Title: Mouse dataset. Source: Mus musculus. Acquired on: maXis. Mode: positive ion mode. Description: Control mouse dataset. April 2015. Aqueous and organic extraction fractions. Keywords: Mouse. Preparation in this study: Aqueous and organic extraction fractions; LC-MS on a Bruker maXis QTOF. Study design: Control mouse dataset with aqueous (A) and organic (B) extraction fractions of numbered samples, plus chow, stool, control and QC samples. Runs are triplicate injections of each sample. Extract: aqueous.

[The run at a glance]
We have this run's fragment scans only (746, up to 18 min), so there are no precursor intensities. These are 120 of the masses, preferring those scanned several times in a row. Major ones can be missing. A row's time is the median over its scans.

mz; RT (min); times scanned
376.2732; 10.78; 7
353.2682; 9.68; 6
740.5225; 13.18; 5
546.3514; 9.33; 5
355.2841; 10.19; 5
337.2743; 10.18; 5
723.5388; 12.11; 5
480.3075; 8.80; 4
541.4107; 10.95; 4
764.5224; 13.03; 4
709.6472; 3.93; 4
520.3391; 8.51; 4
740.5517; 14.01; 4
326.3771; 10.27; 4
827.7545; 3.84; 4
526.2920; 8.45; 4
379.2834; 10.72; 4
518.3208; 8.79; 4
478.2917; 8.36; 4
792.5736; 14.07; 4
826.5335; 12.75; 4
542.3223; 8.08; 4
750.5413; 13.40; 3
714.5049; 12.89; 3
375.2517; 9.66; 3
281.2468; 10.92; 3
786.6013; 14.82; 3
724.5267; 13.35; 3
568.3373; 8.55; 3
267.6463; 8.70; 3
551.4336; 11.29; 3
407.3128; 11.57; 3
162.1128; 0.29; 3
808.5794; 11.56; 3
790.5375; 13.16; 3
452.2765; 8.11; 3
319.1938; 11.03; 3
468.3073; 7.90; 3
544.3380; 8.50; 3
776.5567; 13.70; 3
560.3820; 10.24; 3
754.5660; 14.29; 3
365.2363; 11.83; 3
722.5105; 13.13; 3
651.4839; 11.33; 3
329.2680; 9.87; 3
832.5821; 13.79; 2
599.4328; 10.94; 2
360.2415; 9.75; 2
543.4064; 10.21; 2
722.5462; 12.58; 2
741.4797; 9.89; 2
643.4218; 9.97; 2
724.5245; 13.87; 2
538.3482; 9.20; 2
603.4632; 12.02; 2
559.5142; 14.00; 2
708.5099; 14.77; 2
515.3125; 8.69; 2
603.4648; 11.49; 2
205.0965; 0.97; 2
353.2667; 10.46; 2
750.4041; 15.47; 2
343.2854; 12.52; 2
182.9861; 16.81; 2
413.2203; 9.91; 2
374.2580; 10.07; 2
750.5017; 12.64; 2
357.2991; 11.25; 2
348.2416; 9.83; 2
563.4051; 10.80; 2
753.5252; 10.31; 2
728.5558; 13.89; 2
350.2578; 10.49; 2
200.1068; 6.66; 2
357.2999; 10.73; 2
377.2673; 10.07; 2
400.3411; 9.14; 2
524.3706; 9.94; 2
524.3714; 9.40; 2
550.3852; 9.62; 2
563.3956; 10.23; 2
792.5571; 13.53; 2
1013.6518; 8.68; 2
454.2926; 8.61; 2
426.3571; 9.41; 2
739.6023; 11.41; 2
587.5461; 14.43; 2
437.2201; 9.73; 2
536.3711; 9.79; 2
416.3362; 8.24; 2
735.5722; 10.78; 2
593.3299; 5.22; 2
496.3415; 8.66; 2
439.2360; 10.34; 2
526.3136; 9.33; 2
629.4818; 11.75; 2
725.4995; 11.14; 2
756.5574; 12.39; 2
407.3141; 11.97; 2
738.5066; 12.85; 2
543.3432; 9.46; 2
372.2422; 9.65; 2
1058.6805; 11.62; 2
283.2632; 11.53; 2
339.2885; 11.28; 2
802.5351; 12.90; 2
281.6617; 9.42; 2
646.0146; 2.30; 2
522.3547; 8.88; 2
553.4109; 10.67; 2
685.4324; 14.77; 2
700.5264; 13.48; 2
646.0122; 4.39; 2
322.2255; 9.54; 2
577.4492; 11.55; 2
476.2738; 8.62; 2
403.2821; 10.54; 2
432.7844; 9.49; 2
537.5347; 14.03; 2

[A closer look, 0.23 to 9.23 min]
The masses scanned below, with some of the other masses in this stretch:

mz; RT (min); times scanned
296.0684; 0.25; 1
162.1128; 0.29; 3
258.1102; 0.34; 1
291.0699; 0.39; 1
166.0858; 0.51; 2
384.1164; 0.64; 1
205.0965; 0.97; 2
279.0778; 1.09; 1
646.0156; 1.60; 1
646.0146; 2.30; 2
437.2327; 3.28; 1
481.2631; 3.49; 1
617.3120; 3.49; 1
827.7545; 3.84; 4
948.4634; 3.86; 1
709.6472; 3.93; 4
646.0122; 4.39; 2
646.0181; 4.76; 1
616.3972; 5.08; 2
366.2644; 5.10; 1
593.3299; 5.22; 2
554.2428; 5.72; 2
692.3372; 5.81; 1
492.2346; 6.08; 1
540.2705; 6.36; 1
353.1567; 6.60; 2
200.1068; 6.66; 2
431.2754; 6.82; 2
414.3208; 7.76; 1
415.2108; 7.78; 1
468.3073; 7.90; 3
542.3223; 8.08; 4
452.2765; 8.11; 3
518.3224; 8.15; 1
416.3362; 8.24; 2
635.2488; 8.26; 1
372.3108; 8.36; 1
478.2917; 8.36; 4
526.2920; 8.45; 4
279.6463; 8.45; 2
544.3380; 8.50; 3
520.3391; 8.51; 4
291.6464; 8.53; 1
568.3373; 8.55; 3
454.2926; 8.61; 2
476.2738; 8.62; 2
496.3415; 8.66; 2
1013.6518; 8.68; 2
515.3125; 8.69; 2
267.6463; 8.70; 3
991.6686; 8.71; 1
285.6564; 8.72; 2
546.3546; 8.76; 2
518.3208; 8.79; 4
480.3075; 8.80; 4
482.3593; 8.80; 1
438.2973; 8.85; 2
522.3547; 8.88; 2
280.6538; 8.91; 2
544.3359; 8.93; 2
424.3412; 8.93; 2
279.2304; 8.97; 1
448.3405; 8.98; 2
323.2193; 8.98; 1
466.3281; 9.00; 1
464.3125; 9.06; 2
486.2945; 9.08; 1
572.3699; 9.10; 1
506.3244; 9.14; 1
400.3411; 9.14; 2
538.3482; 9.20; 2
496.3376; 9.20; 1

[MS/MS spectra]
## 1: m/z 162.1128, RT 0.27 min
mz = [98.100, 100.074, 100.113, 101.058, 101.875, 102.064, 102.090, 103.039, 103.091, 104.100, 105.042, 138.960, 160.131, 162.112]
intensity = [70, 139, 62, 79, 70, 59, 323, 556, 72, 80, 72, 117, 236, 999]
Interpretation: Composition C7H16NO3+; not identified further.

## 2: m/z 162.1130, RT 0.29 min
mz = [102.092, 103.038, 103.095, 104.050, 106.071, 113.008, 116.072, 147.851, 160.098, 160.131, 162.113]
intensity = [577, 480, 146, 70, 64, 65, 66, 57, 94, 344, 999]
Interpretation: Composition C7H16NO3+; not identified further. This scan alone may not settle the call. Confidence 0.94.
Peaks:
  102.092 = C5H12NO+ loss of C2H4O2
  103.038 = C4H7O3+ loss of C3H9N
  162.113 = precursor

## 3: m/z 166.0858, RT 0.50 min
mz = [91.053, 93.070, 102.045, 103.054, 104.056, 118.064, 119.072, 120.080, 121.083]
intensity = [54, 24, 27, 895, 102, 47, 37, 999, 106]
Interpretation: Tentatively Phenylalanine, NC(Cc1ccccc1)C(=O)O (C9H11NO2, [M+H]+). Confidence 0.67.
Peaks:
  91.053 = C7H7+ loss of C2H5NO2
  103.054 = C8H7+ loss of CH5NO2
  118.064 = C8H8N+ loss of CH4O2
  120.080 = C8H10N+ loss of CH2O2
Chance of each structure for C9H11NO2 [M+H]+:
  Phenylalanine, NC(Cc1ccccc1)C(=O)O: 67%
  not listed: 33%

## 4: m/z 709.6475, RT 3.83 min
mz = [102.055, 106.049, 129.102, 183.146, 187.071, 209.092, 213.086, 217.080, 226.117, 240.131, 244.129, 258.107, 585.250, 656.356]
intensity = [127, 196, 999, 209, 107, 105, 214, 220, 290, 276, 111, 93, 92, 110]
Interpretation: Fragments with one fitting formula: 106.049 C3H8NO3+, 102.055 C4H8NO2+. No confident formula. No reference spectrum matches.

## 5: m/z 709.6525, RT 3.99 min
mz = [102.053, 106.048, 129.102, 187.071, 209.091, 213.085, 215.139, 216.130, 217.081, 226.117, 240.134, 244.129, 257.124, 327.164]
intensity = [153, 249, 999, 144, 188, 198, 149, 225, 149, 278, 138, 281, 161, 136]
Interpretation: Fragments with one fitting formula: 106.048 C3H8NO3+. No confident formula. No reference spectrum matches.

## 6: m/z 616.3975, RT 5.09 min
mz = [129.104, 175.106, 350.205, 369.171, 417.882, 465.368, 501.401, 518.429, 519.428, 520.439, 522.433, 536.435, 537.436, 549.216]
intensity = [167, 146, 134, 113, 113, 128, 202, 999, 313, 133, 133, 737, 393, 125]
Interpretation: Tentative composition C31H58N3O7S+. This scan alone may not settle the call.

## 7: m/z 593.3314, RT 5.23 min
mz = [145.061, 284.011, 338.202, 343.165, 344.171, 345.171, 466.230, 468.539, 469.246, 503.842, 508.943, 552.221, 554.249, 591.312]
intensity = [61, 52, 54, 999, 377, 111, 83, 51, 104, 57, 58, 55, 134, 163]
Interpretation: Likely formula C33H44N4O6 ([M+H]+, ion C33H45N4O6+). Confidence 0.82. Class: Tetrapyrroles and derivatives. This scan alone may not settle the call.
Peaks:
  145.061 = C5H9N2O3+
  466.230 = C26H32N3O5+ loss of C7H13NO
  469.246 = C30H33N2O3+
Chance of each structure for C33H44N4O6 [M+H]+:
  CCC1=C(C)C(=O)NC1CC1=NC(=Cc2[nH]c(CC3NC(=O)C(CC)C3C)c(C)c2CCC(=O)O)C(CCC(=O)O)=C1C (in silico): 10%
  CCC=C(C)C(Cc1[nH]c(C=C2N=C(CC3NC(=O)C(C)=C3CC)C(C)=C2CCC(=O)O)c(CCC(=O)O)c1C)NC=O: 3%
  not listed: 87%

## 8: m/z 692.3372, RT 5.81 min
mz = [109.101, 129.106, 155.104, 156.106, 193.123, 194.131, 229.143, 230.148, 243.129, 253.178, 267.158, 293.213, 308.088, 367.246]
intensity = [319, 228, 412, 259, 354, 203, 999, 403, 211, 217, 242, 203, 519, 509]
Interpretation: Fragments with one fitting formula: 109.101 C8H13+. No confident formula. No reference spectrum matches.

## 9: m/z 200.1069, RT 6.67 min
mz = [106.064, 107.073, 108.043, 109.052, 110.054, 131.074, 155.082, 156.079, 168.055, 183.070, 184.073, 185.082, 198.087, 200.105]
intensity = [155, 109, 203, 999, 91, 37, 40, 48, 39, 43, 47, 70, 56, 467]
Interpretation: [M+H]+ of C13H13NO; a weak lead is p-(p-Toluidino)phenol, Cc1ccc(Nc2ccc(O)cc2)cc1 or something close to it. This scan alone may not settle the call. Confidence 0.52.
Peaks:
  106.064 = C7H8N+ loss of C6H6O
  107.073 = C7H9N+•
  108.043 = C6H6NO+ loss of C7H8
  109.052 = C6H7NO+•
  156.079 = C11H10N+ loss of C2H4O
  200.105 = precursor
Chance of each structure for C13H13NO [M+H]+:
  p-(p-Toluidino)phenol, Cc1ccc(Nc2ccc(O)cc2)cc1: 33%
  not listed: 67%

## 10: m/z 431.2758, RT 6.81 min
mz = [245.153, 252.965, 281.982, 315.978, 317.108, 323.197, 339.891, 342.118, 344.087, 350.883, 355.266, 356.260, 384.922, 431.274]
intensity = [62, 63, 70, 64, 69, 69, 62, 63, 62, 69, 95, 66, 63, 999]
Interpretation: Composition C24H40NaO5+; not identified further. This scan alone may not settle the call.

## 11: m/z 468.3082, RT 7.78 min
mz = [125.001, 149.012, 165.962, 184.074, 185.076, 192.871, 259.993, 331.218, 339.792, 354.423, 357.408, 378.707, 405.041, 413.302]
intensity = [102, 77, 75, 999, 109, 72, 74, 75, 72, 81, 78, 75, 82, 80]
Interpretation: Tentative composition C22H47NO7P+. Confidence 0.89. Class: Glycerophospholipids.
Peaks:
  413.302 = C20H46O6P+ loss of C2HNO

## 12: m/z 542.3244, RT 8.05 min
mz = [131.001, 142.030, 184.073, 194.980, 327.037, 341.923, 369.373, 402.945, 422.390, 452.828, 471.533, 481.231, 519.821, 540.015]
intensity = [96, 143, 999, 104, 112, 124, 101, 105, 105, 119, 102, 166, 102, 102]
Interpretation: A weak lead: LPC 20:5, C28H48NO7P, [M+H]+. Some main peaks are unassigned, so the spectrum may be mixed.

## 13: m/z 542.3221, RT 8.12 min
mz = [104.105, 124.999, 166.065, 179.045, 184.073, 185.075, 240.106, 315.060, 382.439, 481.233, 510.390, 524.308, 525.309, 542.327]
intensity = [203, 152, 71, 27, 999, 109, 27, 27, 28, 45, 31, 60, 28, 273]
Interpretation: Likely the lipid LPC 20:5 (C28H48NO7P, [M+H]+). Confidence 0.78.
Peaks:
  104.105 = C5H14NO+
  124.999 = C2H6O4P+
  166.065 = C12H8N+
  524.308 = C28H47NO6P+ loss of H2O
  542.327 = precursor

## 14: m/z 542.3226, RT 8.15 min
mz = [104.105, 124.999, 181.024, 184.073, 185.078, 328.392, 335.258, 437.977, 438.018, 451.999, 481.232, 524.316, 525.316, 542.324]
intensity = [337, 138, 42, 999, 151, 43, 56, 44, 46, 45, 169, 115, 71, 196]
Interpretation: Likely the lipid LPC 20:5 (C28H48NO7P, [M+H]+). This scan alone may not settle the call. Confidence 0.71.
Peaks:
  124.999 = C2H6O4P+
  181.024 = C5H10O5P+
  335.258 = C21H35O3+
  542.324 = precursor

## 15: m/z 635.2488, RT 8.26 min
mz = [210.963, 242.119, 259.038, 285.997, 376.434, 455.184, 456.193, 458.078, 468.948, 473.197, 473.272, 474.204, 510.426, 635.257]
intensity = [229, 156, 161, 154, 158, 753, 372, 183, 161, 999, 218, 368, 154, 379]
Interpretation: Precursor loses C6H10O5 to 473.197, C6H12O6 to 455.184. No confident formula. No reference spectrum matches.

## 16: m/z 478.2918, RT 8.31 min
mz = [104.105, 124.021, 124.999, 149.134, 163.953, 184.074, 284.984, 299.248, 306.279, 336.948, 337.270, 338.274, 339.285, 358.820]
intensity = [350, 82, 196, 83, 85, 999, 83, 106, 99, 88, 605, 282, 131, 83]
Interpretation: Tentative composition C23H45NO7P+. Confidence 0.90. Class: Glycerophospholipids.
Peaks:
  104.105 = C5H14NO+
  124.999 = C2H6O4P+
  306.279 = C20H36NO+ loss of C3H9O6P
  337.270 = C21H37O3+ loss of C2H8NO4P
  339.285 = C21H39O3+ loss of C2H6NO4P

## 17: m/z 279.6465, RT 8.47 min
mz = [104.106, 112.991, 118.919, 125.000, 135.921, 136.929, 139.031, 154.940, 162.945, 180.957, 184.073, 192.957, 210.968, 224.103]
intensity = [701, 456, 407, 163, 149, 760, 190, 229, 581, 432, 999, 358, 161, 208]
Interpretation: No confident formula. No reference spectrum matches.

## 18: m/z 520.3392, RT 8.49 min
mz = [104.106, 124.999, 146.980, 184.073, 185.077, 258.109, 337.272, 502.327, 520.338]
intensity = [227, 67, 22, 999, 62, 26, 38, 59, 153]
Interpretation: Likely formula C26H50NO7P ([M+H]+, ion C26H51NO7P+). Confidence 0.98. Class: Glycerophospholipids.
Peaks:
  104.106 = C5H14NO+
  124.999 = C2H6O4P+
  502.327 = C26H49NO6P+ loss of H2O
  520.338 = precursor

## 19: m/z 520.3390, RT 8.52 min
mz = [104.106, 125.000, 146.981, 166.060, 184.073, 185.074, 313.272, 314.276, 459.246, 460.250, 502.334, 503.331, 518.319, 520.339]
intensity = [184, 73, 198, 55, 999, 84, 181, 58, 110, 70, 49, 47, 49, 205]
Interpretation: A weak lead: LPC 18:2, C26H50NO7P, [M+H]+. Confidence 0.53.
Peaks:
  104.106 = C5H14NO+
  125.000 = C2H6O4P+
  313.272 = C19H37O3+
  520.339 = precursor

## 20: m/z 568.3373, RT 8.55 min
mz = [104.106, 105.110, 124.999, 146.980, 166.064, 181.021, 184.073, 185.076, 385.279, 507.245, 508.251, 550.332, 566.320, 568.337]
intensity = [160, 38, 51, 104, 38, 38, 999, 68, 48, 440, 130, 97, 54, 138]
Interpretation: Likely the lipid LPC 22:6 (C30H50NO7P, [M+H]+). This scan alone may not settle the call. Confidence 0.71.
Peaks:
  104.106 = C5H14NO+
  124.999 = C2H6O4P+
  568.337 = precursor

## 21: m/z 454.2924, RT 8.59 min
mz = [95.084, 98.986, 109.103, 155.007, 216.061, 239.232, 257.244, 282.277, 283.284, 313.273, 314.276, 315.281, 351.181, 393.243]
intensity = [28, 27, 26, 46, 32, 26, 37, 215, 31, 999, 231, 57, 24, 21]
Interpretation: Fragments are those of a lysophosphatidylethanolamine. Mass fits LPE 16:0, C21H44NO7P, as [M+H]+. The spectrum gives chain length, not branching or attachment site.
Peaks:
  282.277 = C18H36NO+ loss of C3H9O6P
  313.273 = C19H37O3+ loss of C2H8NO4P

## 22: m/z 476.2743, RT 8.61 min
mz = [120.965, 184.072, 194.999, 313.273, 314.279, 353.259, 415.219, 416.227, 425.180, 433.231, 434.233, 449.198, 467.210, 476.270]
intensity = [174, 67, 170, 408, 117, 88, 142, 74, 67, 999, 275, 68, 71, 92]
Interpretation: Elutes with scan 21, and the two masses fit one molecule, C21H44NO7P, as [M+H]+ there and [M+Na]+ here. A weak lead: LPE 16:0, C21H44NO7P, [M+Na]+. Confidence 0.64.
Peaks:
  313.273 = C19H37O3+ loss of C2H7NNaO4P
  415.219 = C19H37NaO6P+ loss of C2H7NO
  433.231 = C19H39NaO7P+ loss of C2H5N
  476.270 = precursor

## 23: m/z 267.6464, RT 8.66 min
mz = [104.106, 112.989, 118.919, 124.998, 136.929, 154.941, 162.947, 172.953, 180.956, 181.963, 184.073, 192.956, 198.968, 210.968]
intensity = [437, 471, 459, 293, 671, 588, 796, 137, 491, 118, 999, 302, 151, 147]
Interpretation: Reads as inorganic or metal-containing ion. This scan alone may not settle the call. Confidence 0.72.

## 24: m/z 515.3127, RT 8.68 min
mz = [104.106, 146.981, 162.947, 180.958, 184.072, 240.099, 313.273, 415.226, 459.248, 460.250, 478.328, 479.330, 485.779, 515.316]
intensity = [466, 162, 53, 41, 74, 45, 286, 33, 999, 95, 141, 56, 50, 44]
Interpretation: Precursor loses C4H8 to 459.248. Fragments with one fitting formula: 104.106 C5H14NO+. Possible markers: 104.106 (choline). No confident formula. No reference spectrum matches.

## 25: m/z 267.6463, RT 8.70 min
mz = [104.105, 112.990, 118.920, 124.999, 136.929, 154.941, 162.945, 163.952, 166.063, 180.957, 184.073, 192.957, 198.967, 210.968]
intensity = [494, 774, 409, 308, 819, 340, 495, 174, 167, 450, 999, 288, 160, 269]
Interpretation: Reads as inorganic or metal-containing ion. This scan alone may not settle the call. Confidence 0.68.

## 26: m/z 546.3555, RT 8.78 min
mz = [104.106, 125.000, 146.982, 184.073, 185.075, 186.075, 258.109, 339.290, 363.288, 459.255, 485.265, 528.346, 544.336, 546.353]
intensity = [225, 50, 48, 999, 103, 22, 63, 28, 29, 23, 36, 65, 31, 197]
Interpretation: Likely the lipid LPC 20:3 (C28H52NO7P, [M+H]+). Confidence 0.71.
Peaks:
  104.106 = C5H14NO+
  125.000 = C2H6O4P+
  258.109 = C8H21NO6P+
  546.353 = precursor

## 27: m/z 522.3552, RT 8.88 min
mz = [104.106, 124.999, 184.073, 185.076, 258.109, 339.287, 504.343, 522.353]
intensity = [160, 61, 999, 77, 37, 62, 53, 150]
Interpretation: lysophosphatidylcholine; LPC 18:1; C26H52NO7P; [M+H]+.
Peaks:
  104.106 = C5H14NO+
  124.999 = C2H6O4P+
  339.287 = C21H39O3+ loss of C5H14NO4P
  504.343 = C26H51NO6P+ loss of H2O
  522.353 = precursor

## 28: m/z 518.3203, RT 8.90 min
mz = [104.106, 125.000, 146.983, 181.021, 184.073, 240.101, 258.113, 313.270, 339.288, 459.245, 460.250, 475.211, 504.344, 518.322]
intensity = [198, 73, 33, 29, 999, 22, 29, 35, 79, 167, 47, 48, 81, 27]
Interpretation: Composition C24H50NNaO7P+; not identified further. Confidence 1.00.
Peaks:
  104.106 = C5H14NO+
  339.288 = C21H39O3+
  459.245 = C21H41NaO7P+ loss of C3H9N
  518.322 = precursor

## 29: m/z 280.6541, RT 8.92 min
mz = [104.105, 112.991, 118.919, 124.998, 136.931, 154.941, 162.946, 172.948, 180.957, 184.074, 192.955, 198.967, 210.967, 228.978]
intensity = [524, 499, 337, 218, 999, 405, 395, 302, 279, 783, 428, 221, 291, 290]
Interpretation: Reads as inorganic or metal-containing ion. Confidence 0.80.

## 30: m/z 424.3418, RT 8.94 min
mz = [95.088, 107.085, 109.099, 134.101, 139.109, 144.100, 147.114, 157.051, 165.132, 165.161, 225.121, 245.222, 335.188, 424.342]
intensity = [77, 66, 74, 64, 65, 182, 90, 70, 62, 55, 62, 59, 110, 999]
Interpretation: Tentative composition C25H46NO4+.

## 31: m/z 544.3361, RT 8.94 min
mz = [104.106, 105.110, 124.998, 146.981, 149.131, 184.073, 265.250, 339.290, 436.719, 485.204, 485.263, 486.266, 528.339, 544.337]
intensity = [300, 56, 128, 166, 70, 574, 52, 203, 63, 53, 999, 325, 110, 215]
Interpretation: Appears at about the same time as scan 27, and together they fit one molecule, C26H52NO7P, as [M+H]+ there and [M+Na]+ here. The ion is then C26H52NNaO7P+.
Peaks:
  104.106 = C5H14NO+
  146.981 = C2H5NaO4P+
  149.131 = C11H17+
  339.290 = C24H37N+•
  485.263 = C23H43NaO7P+ loss of C3H9N
  544.337 = precursor

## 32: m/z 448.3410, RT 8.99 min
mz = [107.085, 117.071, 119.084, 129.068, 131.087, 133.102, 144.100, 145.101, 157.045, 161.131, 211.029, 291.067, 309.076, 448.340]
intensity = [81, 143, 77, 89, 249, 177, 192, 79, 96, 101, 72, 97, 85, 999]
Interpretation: Tentative composition C27H46NO4+. This scan alone may not settle the call.

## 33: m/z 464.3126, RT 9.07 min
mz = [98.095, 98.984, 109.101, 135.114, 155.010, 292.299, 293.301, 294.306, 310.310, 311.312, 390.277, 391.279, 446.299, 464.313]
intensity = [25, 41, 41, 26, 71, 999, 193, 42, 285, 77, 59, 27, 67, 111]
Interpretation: Likely formula C23H46NO6P ([M+H]+, ion C23H47NO6P+). Confidence 0.96. Class: Glycerophospholipids.
Peaks:
  98.984 = H4O4P+
  109.101 = C8H13+
  155.010 = C3H8O5P+
  292.299 = C20H38N+ loss of C3H9O6P
  310.310 = C20H40NO+ loss of C3H7O5P
  446.299 = C23H45NO5P+ loss of H2O
  464.313 = precursor
Chance of each structure for C23H46NO6P [M+H]+:
  CCCCCC=CCC=CCCCCCCCCNCCOP(=O)(O)OCC(O)CO (in silico): 14%
  not listed: 86%

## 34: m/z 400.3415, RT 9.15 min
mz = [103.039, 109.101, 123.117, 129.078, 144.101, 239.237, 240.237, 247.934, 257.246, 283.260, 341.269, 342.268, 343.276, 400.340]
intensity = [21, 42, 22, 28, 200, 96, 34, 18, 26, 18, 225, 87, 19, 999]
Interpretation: Level 3: C23H46NO4 | [M]+ | CAR 16:0 or isomer. Branching and the place of the chain on the backbone are not determined. (acylcarnitine).
Peaks:
  103.039 = C4H7O3+
  109.101 = C8H13+
  123.117 = C9H15+
  144.101 = C7H14NO2+
  239.237 = C16H31O+ loss of C7H15NO3
  257.246 = C16H33O2+ loss of C7H13NO2
  283.260 = C18H35O2+ loss of C5H11NO2
  341.269 = C20H37O4+ loss of C3H9N
  400.340 = precursor

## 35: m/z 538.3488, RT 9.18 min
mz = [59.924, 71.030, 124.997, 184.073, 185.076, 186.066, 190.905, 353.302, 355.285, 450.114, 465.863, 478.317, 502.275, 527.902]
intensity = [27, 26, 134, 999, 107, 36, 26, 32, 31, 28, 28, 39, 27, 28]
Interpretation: Likely formula C26H52NO8P ([M+H]+, ion C26H53NO8P+). Confidence 0.96.

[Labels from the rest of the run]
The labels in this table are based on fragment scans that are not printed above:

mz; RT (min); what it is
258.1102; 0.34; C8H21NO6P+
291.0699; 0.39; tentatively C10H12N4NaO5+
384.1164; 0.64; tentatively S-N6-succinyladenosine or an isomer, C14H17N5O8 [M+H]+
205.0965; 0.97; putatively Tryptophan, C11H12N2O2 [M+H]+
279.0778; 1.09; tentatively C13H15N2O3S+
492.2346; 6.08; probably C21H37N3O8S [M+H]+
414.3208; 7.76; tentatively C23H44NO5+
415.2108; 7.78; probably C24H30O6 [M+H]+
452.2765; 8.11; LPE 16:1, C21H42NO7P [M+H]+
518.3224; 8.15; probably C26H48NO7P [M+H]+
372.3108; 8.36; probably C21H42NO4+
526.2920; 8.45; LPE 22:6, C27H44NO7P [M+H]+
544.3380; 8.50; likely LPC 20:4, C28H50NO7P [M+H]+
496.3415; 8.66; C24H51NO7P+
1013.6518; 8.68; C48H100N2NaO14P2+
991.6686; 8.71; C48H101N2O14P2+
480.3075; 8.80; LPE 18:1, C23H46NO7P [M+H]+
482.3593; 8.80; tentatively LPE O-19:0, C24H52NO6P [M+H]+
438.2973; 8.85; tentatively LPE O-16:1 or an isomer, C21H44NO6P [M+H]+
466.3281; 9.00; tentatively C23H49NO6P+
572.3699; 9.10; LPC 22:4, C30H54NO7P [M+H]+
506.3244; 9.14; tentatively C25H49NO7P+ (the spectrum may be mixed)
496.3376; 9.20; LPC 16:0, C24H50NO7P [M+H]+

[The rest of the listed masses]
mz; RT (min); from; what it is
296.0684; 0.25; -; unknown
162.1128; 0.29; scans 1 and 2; probably C7H16NO3+
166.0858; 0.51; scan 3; tentatively Phenylalanine, C9H11NO2 [M+H]+
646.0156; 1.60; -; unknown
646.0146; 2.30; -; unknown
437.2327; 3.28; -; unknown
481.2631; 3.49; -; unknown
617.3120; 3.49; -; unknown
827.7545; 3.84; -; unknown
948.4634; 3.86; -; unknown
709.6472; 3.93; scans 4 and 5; unknown
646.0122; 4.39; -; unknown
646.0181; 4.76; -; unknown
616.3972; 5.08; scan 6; tentatively C31H58N3O7S+
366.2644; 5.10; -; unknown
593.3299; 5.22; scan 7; probably C33H44N4O6 [M+H]+
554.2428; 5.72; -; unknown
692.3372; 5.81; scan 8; unknown
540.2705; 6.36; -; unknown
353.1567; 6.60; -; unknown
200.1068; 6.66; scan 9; tentatively p-(p-Toluidino)phenol or an isomer, C13H13NO [M+H]+
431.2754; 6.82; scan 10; probably C24H40NaO5+
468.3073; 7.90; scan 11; tentatively C22H47NO7P+
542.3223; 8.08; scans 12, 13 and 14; likely LPC 20:5, C28H48NO7P [M+H]+
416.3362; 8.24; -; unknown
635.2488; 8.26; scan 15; unknown
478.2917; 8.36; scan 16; tentatively C23H45NO7P+
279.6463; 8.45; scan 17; unknown
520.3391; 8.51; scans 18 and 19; tentatively LPC 18:2, C26H50NO7P [M+H]+
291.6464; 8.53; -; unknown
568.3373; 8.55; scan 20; likely LPC 22:6, C30H50NO7P [M+H]+
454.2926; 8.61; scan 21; LPE 16:0, C21H44NO7P [M+H]+
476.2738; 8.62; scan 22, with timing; probably [M+Na]+ of the molecule that gives 454.2926 (LPE 16:0)
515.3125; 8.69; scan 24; unknown
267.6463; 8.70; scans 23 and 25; probably an inorganic or metal-containing ion
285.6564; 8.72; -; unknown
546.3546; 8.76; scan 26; likely LPC 20:3, C28H52NO7P [M+H]+
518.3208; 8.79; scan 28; C24H50NNaO7P+
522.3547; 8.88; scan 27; LPC 18:1, C26H52NO7P [M+H]+
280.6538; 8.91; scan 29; probably an inorganic or metal-containing ion
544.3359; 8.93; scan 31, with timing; probably [M+Na]+ of the molecule that gives 522.3547 (LPC 18:1)
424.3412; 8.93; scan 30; tentatively C25H46NO4+
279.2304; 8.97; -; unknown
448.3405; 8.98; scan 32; tentatively C27H46NO4+
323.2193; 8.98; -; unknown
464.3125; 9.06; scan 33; probably C23H46NO6P [M+H]+
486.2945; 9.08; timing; probably [M+Na]+ of the molecule that gives 464.3125 (C23H46NO6P)
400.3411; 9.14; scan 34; tentatively CAR 16:0 or an isomer, C23H46NO4 [M]+
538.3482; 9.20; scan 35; probably C26H52NO8P [M+H]+

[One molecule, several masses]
- At 8.61 min, 2 masses probably come from one molecule, LPE 16:0 (C21H44NO7P): 454.2926 [M+H]+ and 476.2738 [M+Na]+.
- At 8.88 min, 2 masses probably come from one molecule, LPC 18:1 (C26H52NO7P): 522.3547 [M+H]+ and 544.3359 [M+Na]+.
- At 9.06 min, 2 masses probably come from one molecule, C23H46NO6P: 464.3125 [M+H]+ and 486.2945 [M+Na]+.